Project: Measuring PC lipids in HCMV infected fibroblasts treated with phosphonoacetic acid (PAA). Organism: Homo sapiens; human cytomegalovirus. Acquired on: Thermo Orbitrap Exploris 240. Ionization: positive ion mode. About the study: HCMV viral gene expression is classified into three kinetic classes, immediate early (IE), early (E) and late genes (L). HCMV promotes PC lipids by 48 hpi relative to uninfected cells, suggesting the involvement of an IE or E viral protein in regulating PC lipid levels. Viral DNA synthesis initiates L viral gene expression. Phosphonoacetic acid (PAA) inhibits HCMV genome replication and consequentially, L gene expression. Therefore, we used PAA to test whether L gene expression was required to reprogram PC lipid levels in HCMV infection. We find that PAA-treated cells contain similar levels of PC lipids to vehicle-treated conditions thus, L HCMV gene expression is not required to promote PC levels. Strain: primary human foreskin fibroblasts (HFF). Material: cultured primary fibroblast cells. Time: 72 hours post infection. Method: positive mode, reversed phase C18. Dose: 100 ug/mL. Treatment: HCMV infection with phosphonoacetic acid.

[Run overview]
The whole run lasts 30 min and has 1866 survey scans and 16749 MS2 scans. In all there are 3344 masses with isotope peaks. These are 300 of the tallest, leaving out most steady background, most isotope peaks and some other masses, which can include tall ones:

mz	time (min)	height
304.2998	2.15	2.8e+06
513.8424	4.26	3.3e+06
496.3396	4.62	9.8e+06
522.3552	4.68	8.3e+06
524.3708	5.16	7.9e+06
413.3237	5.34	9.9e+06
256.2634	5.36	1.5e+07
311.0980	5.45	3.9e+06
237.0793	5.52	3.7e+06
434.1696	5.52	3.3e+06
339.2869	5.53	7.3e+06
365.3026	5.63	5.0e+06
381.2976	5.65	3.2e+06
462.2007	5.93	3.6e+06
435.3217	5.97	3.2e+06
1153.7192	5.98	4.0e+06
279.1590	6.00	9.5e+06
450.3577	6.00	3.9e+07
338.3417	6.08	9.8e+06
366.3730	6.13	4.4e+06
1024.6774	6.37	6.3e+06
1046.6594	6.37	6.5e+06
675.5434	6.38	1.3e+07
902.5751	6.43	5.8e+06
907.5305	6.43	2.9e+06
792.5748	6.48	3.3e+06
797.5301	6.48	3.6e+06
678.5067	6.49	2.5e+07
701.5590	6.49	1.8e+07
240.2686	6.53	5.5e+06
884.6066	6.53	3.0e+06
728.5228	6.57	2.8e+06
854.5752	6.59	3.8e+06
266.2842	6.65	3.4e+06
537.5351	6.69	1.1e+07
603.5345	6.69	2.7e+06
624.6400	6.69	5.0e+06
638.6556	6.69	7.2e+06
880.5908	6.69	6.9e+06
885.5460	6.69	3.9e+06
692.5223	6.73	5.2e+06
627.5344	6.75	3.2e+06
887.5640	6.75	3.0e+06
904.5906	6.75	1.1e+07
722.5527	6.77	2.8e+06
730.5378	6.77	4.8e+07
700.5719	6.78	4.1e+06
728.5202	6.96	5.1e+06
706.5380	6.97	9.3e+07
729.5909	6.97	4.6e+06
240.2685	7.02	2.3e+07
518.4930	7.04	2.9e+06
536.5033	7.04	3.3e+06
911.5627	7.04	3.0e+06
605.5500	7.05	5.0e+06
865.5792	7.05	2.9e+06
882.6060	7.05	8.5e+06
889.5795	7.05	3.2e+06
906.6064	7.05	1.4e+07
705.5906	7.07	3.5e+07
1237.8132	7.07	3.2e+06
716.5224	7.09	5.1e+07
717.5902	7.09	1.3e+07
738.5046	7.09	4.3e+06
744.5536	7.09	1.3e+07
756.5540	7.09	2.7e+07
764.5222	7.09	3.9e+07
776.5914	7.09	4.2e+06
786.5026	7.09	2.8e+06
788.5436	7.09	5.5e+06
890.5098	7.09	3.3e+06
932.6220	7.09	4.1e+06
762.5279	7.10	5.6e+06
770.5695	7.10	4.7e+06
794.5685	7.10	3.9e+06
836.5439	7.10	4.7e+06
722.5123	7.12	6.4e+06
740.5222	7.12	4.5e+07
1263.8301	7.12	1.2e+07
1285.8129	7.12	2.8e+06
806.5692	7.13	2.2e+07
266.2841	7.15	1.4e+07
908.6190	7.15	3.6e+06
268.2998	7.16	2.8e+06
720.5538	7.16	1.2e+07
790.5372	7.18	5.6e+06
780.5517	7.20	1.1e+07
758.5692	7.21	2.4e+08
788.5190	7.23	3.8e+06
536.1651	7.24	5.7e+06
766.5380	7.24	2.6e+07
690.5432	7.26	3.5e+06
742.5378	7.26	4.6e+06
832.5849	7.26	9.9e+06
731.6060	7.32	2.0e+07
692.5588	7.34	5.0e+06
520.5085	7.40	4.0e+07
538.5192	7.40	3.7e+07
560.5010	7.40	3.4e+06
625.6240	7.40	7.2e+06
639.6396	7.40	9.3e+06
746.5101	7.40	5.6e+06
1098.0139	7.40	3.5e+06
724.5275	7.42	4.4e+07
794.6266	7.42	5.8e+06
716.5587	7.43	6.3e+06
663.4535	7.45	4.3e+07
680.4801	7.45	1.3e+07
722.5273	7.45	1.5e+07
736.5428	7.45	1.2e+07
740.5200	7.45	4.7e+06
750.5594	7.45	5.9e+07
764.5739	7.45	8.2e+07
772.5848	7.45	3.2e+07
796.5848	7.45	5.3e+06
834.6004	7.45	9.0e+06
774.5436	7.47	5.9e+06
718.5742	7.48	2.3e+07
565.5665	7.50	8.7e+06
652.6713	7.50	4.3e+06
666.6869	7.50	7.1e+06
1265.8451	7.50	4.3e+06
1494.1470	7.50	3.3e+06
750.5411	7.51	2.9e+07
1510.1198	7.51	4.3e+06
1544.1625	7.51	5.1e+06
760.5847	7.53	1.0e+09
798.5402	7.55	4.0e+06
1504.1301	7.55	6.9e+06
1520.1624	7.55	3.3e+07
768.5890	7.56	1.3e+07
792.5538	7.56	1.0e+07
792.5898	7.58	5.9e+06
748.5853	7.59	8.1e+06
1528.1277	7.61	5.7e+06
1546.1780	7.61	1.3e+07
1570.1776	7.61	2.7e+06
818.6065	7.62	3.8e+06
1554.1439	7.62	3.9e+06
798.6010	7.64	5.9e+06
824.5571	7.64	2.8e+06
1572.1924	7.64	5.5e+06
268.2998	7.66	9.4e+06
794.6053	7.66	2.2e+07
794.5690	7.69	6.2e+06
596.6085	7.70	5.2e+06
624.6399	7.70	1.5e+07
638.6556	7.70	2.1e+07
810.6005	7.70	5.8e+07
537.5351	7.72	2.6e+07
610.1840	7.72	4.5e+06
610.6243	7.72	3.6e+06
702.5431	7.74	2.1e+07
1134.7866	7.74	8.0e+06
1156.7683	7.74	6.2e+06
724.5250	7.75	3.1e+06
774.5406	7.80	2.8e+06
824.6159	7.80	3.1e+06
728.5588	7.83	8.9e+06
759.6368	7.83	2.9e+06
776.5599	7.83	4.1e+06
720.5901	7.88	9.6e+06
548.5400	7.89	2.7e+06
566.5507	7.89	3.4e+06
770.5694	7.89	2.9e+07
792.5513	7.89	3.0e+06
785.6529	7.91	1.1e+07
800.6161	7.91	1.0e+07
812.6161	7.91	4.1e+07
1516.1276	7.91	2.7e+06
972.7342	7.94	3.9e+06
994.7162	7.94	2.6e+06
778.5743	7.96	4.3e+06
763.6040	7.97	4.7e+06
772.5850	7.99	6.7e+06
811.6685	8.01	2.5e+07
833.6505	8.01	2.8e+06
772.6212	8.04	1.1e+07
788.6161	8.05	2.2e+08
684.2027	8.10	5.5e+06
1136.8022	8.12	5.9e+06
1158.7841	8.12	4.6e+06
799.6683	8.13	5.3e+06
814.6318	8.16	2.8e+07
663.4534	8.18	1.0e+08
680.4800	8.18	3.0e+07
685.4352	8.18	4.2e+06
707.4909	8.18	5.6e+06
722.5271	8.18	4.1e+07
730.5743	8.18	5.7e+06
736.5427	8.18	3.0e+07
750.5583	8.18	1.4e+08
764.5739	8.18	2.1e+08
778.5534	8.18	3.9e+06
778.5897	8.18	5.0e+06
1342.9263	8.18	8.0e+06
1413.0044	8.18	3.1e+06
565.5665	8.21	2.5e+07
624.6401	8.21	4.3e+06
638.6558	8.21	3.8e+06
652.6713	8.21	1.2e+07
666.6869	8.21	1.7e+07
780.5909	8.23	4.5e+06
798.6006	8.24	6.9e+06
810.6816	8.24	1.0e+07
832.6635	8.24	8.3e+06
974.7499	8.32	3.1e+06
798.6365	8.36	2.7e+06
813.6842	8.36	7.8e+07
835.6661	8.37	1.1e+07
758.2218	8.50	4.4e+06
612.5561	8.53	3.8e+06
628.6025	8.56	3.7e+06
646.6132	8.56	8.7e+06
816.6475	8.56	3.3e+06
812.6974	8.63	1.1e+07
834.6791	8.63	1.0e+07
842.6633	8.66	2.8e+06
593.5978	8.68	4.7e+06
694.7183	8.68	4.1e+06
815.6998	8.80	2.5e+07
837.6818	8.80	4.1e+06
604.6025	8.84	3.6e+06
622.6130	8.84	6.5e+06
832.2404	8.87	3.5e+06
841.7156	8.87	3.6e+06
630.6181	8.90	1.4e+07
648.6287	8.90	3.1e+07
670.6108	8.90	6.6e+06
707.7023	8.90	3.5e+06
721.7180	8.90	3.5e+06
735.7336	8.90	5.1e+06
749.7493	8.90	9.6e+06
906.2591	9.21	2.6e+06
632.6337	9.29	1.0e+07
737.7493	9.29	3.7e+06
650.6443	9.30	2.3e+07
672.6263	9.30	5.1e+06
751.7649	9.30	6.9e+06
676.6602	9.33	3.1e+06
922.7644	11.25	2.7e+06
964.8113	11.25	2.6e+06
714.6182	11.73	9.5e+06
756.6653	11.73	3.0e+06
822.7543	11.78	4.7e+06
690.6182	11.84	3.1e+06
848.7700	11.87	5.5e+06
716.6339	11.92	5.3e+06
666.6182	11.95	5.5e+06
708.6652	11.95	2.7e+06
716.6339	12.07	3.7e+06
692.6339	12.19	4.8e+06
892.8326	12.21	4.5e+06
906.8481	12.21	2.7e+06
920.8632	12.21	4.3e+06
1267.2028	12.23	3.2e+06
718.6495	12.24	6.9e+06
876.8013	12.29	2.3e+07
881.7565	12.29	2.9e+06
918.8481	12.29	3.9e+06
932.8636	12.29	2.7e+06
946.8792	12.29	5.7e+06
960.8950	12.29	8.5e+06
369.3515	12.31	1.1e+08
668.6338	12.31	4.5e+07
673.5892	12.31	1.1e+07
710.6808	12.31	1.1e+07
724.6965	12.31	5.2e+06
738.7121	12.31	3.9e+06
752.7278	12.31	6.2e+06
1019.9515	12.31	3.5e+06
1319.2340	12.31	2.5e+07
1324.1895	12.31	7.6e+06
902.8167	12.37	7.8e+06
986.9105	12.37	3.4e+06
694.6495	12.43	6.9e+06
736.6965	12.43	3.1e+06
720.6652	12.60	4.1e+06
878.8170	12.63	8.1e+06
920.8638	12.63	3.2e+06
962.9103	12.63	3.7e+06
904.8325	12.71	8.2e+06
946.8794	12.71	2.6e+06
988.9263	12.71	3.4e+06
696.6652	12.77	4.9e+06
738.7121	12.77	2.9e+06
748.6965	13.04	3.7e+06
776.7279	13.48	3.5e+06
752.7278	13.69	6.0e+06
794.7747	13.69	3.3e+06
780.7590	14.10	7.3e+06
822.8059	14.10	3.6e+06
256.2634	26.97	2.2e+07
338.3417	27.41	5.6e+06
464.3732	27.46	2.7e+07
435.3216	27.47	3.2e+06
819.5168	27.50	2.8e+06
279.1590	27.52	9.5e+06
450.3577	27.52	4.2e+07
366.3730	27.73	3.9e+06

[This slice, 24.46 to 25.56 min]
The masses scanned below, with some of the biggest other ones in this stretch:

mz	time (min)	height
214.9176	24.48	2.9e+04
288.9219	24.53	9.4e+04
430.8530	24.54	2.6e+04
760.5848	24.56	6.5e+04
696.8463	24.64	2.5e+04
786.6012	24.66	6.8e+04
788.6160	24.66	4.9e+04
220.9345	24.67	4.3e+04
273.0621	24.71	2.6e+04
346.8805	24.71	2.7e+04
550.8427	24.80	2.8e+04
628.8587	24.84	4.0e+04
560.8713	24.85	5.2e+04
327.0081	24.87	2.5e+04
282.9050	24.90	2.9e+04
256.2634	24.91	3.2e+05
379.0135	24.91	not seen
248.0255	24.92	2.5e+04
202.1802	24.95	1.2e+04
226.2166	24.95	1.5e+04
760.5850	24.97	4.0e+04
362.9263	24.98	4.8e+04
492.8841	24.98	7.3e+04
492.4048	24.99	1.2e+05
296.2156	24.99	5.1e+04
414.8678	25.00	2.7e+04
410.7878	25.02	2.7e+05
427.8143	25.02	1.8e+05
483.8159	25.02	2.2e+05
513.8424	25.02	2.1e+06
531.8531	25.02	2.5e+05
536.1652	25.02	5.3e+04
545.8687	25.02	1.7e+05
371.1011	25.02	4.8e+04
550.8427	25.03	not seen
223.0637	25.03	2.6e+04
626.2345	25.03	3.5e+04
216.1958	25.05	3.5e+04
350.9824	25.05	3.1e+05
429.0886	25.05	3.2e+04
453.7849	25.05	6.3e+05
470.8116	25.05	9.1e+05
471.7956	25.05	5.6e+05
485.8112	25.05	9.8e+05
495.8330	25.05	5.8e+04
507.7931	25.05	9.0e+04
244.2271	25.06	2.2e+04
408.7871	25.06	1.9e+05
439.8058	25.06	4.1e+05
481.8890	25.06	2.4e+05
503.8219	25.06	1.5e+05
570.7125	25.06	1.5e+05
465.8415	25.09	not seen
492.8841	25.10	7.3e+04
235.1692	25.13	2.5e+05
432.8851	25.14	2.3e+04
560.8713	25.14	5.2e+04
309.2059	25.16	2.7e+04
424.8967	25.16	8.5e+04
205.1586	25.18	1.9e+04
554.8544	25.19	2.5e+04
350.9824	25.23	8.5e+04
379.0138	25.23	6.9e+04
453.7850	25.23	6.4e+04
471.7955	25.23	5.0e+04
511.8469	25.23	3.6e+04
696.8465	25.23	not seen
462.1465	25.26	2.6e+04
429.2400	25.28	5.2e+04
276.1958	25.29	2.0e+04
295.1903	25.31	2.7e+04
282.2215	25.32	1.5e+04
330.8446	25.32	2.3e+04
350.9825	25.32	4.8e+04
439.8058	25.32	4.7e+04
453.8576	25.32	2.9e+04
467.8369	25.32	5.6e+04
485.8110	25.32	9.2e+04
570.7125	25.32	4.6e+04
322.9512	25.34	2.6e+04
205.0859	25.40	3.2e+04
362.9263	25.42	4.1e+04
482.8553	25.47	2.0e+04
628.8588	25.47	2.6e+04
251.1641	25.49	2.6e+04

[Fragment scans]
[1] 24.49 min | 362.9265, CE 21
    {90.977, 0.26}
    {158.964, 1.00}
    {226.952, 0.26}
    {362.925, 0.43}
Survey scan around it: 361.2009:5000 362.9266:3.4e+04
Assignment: Likely salt cluster ion.

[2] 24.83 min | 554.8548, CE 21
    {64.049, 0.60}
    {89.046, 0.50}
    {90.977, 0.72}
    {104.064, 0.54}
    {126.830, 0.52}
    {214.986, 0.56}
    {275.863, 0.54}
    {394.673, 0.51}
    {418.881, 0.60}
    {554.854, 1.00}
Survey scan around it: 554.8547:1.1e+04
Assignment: Likely inorganic or metal-containing ion.

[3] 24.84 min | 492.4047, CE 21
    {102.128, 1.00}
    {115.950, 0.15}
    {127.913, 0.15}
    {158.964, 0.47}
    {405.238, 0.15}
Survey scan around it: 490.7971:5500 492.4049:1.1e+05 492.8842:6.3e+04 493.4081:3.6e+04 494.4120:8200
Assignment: Ion formula probably C30H54NO4+.
Annotated peaks:
102.128 = C6H16N+

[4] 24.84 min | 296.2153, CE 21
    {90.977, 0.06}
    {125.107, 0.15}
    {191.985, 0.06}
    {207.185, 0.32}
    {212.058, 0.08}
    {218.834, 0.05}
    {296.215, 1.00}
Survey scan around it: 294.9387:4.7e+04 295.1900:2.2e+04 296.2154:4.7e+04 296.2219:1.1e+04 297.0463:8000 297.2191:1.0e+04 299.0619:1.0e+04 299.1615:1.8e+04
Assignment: Ranked ion formulas (unconfirmed): C16H30N3S+, score 0.23. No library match.

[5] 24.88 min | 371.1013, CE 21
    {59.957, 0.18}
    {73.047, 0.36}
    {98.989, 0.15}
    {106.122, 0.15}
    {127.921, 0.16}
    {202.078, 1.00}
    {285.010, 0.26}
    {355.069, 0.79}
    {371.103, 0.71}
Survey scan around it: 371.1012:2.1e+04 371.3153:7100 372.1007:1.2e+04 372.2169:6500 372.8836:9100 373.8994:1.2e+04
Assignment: Likely siloxane background ion. A better scan would help confirm this.

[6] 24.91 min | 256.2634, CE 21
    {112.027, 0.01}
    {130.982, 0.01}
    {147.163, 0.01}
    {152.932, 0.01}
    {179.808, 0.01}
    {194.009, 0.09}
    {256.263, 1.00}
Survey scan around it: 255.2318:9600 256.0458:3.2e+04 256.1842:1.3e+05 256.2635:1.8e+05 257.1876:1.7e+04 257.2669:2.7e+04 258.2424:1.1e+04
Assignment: Ion formula probably C16H34NO+.

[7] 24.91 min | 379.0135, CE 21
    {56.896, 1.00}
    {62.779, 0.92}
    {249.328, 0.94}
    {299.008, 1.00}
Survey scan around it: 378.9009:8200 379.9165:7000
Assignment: Likely inorganic or metal-containing ion. A better scan would help confirm this.

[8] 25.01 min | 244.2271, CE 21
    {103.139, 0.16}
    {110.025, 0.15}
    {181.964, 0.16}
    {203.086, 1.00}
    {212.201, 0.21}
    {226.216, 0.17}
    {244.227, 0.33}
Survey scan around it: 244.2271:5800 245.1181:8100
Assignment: The ion is C14H30NO2+. A better scan would help confirm this. Some main peaks are unassigned, so the spectrum may be mixed.

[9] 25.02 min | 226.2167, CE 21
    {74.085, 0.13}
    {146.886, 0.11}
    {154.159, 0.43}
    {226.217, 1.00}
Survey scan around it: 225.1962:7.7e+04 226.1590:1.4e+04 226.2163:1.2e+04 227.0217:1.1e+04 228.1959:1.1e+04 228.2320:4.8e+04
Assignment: Ion formula probably C14H28NO+. The spectrum may be mixed.
Annotated peaks:
154.159 = C10H20N+
226.217 = C14H28NO+ precursor

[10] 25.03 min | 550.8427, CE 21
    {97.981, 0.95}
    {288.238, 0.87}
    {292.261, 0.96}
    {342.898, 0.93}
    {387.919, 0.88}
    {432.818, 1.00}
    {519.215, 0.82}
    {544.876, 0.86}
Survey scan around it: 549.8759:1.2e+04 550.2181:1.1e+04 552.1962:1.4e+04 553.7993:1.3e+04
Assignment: Likely inorganic or metal-containing ion.

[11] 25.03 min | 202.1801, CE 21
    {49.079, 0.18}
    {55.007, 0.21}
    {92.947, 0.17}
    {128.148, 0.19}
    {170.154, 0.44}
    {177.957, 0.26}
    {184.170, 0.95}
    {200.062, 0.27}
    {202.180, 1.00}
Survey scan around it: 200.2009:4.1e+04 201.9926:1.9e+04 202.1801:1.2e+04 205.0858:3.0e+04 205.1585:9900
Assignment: The ion is C11H24NO2+. A better scan would help confirm this. The spectrum may be mixed.
Annotated peaks:
170.154 = C10H20NO+
184.170 = C11H22NO+
202.180 = C11H24NO2+ precursor
Chance of each structure for C11H23NO2 [M+H]+:
11-aminoundecanoicacid, NCCCCCCCCCCC(=O)O 29%
something else 71%

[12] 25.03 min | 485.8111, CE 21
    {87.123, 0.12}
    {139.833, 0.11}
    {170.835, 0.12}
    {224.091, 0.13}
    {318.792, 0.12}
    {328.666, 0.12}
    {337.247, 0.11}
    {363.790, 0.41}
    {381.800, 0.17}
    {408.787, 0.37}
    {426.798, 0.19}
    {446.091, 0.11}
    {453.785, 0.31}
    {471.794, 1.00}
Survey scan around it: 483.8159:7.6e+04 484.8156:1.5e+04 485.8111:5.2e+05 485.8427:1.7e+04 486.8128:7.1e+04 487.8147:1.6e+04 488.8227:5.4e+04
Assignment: Likely inorganic or metal-containing ion.

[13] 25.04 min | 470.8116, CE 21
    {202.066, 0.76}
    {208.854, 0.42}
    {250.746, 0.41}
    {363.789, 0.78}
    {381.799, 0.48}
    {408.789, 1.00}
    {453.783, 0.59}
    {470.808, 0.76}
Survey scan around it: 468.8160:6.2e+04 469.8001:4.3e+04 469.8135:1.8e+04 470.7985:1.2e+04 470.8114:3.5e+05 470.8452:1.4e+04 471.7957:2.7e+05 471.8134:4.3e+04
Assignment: Likely inorganic or metal-containing ion.

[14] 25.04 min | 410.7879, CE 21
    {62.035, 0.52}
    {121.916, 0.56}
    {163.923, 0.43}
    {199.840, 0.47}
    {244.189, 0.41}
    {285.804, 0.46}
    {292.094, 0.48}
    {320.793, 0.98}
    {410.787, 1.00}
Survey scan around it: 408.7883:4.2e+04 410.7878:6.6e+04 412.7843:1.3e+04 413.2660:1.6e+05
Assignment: Likely inorganic or metal-containing ion.

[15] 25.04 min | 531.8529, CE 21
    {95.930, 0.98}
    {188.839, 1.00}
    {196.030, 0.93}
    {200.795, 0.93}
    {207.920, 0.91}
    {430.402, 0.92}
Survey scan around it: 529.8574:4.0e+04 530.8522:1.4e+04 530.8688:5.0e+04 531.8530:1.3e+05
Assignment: Likely inorganic or metal-containing ion.

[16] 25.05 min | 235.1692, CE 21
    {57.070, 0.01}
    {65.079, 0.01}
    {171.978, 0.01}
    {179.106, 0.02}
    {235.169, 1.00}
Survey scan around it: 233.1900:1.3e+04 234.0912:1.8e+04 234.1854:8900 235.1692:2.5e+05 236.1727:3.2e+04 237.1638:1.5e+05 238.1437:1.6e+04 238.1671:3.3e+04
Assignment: The ion is C15H23O2+.
Annotated peaks:
57.070 = C4H9+
179.106 = C11H15O2+
235.169 = C15H23O2+ precursor
Chance of each structure for C15H22O2 [M+H]+:
3,5-Di-tert-butylsalicylaldehyde, CC(C)(C)c1cc(C=O)c(O)c(C(C)(C)C)c1 26%
3,5-Ditert-butyl-4-hydroxybenzaldehyde, CC(C)(C)c1cc(C=O)cc(C(C)(C)C)c1O 11%
1-(4-butoxyphenyl)pentan-1-one, CCCCOc1ccc(C(=O)CCCC)cc1 5%
something else 58%

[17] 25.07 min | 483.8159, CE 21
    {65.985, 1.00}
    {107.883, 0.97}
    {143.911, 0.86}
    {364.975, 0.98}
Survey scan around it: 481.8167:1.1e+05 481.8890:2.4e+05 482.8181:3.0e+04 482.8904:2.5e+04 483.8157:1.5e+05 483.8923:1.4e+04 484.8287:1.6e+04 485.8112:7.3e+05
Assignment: Likely inorganic or metal-containing ion.

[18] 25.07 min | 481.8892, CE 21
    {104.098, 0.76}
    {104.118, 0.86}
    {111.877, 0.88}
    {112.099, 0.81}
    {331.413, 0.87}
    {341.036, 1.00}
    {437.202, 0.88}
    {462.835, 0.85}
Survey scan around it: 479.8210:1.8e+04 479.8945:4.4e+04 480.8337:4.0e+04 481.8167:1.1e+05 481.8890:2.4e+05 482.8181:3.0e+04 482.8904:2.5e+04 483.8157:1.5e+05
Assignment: Likely inorganic or metal-containing ion. A better scan would help confirm this.

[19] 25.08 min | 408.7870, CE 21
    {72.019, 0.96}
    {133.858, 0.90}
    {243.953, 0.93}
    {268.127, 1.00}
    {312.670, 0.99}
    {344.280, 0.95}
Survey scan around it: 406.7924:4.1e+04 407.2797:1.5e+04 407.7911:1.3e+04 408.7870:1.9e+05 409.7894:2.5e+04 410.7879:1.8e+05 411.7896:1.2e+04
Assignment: Likely inorganic or metal-containing ion. A better scan would help confirm this.

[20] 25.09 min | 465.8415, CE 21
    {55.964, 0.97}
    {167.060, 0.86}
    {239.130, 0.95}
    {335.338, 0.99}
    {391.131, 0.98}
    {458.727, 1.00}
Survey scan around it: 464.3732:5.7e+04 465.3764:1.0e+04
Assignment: Likely inorganic or metal-containing ion. A better scan would help confirm this.

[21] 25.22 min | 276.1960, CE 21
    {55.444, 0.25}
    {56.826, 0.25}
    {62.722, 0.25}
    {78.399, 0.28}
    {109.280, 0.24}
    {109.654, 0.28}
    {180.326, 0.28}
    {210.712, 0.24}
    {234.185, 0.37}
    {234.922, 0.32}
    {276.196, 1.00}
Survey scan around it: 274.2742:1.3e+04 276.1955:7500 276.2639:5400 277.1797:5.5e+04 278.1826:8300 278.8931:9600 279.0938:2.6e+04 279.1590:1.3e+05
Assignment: Ion formula probably C17H26NO2+. A better scan would help confirm this. Some main peaks are unassigned, so the spectrum may be mixed.

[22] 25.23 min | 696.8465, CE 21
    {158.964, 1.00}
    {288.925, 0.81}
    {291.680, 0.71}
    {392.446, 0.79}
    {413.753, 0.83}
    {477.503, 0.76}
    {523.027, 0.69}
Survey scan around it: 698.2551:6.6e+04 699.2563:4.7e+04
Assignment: Likely inorganic or metal-containing ion.

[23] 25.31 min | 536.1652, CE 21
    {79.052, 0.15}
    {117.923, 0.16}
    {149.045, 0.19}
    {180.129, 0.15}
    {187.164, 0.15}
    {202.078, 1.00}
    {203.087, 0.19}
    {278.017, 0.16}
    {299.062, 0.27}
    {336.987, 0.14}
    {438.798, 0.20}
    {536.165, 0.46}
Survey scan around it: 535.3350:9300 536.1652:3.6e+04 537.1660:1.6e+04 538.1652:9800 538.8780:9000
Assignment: Likely siloxane background ion. A better scan would help confirm this.

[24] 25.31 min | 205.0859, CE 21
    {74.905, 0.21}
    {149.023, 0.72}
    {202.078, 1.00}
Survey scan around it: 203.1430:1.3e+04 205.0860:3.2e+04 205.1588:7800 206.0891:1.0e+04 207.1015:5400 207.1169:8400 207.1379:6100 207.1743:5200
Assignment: Ion formula probably C12H13O3+.

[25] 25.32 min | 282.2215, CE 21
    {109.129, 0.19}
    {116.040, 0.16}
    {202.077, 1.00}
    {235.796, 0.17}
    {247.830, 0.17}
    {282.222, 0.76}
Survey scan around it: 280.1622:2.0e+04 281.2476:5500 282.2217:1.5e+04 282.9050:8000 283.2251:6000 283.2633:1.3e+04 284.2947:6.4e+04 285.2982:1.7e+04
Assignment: Ion formula probably C20H28N+. Some main peaks are unassigned, so the spectrum may be mixed.

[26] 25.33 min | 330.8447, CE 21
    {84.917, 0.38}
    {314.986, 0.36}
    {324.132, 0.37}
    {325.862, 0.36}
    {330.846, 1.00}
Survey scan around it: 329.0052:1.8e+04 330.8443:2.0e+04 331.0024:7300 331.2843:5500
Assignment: Likely inorganic or metal-containing ion.

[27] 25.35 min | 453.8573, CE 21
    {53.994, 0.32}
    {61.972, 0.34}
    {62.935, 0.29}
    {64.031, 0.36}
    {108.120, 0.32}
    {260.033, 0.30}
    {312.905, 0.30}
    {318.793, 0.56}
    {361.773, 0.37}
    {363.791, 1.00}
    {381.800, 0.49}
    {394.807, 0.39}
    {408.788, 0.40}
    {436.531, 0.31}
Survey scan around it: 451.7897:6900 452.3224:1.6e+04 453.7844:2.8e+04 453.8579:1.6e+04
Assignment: Likely inorganic or metal-containing ion. The spectrum may be mixed.

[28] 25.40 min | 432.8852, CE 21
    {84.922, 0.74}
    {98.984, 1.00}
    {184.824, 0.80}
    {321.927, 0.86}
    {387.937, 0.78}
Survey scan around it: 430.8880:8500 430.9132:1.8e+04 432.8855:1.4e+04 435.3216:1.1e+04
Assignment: Likely inorganic or metal-containing ion.

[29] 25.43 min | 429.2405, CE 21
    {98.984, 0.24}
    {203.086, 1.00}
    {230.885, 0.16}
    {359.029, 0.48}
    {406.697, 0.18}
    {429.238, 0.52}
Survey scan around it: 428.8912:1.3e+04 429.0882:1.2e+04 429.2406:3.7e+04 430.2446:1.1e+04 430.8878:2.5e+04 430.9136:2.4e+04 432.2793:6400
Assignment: Likely siloxane background ion. A better scan would help confirm this.

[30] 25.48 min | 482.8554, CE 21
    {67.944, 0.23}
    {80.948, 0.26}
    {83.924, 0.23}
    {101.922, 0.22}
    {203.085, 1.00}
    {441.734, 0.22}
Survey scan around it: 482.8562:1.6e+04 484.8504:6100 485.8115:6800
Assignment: Likely inorganic or metal-containing ion.

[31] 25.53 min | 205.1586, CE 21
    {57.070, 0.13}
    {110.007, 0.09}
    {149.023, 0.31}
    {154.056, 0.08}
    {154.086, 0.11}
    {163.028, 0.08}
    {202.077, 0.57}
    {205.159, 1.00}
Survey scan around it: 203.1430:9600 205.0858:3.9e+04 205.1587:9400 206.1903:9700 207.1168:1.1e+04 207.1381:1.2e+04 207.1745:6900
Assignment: Formula: undetermined. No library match. The spectrum may be mixed.

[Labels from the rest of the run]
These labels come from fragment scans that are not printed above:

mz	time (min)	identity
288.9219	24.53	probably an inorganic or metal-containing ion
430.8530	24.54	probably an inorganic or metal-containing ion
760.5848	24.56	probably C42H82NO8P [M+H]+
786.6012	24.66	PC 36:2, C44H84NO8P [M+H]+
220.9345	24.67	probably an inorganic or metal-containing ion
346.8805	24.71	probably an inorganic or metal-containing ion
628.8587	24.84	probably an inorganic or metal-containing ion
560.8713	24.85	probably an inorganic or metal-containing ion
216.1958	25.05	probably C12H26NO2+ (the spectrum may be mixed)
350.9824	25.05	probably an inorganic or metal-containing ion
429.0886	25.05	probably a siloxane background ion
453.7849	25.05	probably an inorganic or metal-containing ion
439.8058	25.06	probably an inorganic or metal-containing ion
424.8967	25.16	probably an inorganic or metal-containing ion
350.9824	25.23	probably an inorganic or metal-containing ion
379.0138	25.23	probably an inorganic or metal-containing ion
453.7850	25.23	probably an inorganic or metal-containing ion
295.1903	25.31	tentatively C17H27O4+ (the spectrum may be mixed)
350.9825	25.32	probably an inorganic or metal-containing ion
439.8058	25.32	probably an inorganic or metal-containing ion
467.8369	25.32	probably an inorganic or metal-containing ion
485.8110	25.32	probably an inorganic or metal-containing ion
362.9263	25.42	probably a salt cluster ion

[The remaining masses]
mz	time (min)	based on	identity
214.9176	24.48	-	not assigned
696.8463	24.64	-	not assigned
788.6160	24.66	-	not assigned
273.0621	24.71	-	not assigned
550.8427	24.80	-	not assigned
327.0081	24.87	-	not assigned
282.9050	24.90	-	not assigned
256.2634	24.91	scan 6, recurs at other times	tentatively C16H34NO+ (perhaps background, or a peak's tail)
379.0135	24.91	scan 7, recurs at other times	probably an inorganic or metal-containing ion (not in the survey scan, so doubtful) (perhaps background, or a peak's tail)
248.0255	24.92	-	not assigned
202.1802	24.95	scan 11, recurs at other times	probably C11H24NO2+ (the spectrum may be mixed) (perhaps background, or a peak's tail)
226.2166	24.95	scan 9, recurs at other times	tentatively C14H28NO+ (the spectrum may be mixed) (perhaps background, or a peak's tail)
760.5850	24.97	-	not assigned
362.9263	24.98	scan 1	probably a salt cluster ion
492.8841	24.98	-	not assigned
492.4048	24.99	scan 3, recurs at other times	tentatively C30H54NO4+ (perhaps background, or a peak's tail)
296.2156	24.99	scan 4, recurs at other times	not assigned (perhaps background, or a peak's tail)
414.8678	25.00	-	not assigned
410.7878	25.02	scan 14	probably an inorganic or metal-containing ion
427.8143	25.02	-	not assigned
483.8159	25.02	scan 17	probably an inorganic or metal-containing ion
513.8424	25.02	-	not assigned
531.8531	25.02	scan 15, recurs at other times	probably an inorganic or metal-containing ion (perhaps background, or a peak's tail)
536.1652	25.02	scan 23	probably a siloxane background ion
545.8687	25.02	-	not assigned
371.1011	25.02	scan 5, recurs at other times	probably a siloxane background ion (perhaps background, or a peak's tail)
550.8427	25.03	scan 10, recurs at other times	probably an inorganic or metal-containing ion (not in the survey scan, so doubtful) (perhaps background, or a peak's tail)
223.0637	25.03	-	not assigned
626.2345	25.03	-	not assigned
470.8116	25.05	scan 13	probably an inorganic or metal-containing ion
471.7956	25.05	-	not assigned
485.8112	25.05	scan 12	probably an inorganic or metal-containing ion
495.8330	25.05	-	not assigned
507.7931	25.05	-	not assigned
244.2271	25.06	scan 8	probably C14H30NO2+ (the spectrum may be mixed)
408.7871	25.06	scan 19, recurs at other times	probably an inorganic or metal-containing ion (perhaps background, or a peak's tail)
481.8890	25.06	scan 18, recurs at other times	probably an inorganic or metal-containing ion (perhaps background, or a peak's tail)
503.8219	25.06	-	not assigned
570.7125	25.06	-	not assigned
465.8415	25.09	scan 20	probably an inorganic or metal-containing ion (not in the survey scan, so doubtful)
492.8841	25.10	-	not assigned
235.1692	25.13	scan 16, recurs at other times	C15H23O2+ (perhaps background, or a peak's tail)
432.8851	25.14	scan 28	probably an inorganic or metal-containing ion
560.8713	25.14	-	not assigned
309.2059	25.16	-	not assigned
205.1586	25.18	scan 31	not assigned
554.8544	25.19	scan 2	probably an inorganic or metal-containing ion
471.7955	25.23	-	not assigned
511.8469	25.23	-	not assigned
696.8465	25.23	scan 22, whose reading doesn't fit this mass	not assigned
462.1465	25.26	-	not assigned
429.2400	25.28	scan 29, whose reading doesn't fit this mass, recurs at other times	not assigned (perhaps background, or a peak's tail)
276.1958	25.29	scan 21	tentatively C17H26NO2+ (the spectrum may be mixed)
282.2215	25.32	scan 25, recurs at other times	tentatively C20H28N+ (the spectrum may be mixed) (perhaps background, or a peak's tail)
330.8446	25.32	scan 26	probably an inorganic or metal-containing ion
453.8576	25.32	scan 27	probably an inorganic or metal-containing ion
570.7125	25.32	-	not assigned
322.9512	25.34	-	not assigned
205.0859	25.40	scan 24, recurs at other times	tentatively C12H13O3+ (perhaps background, or a peak's tail)
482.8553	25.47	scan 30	probably an inorganic or metal-containing ion
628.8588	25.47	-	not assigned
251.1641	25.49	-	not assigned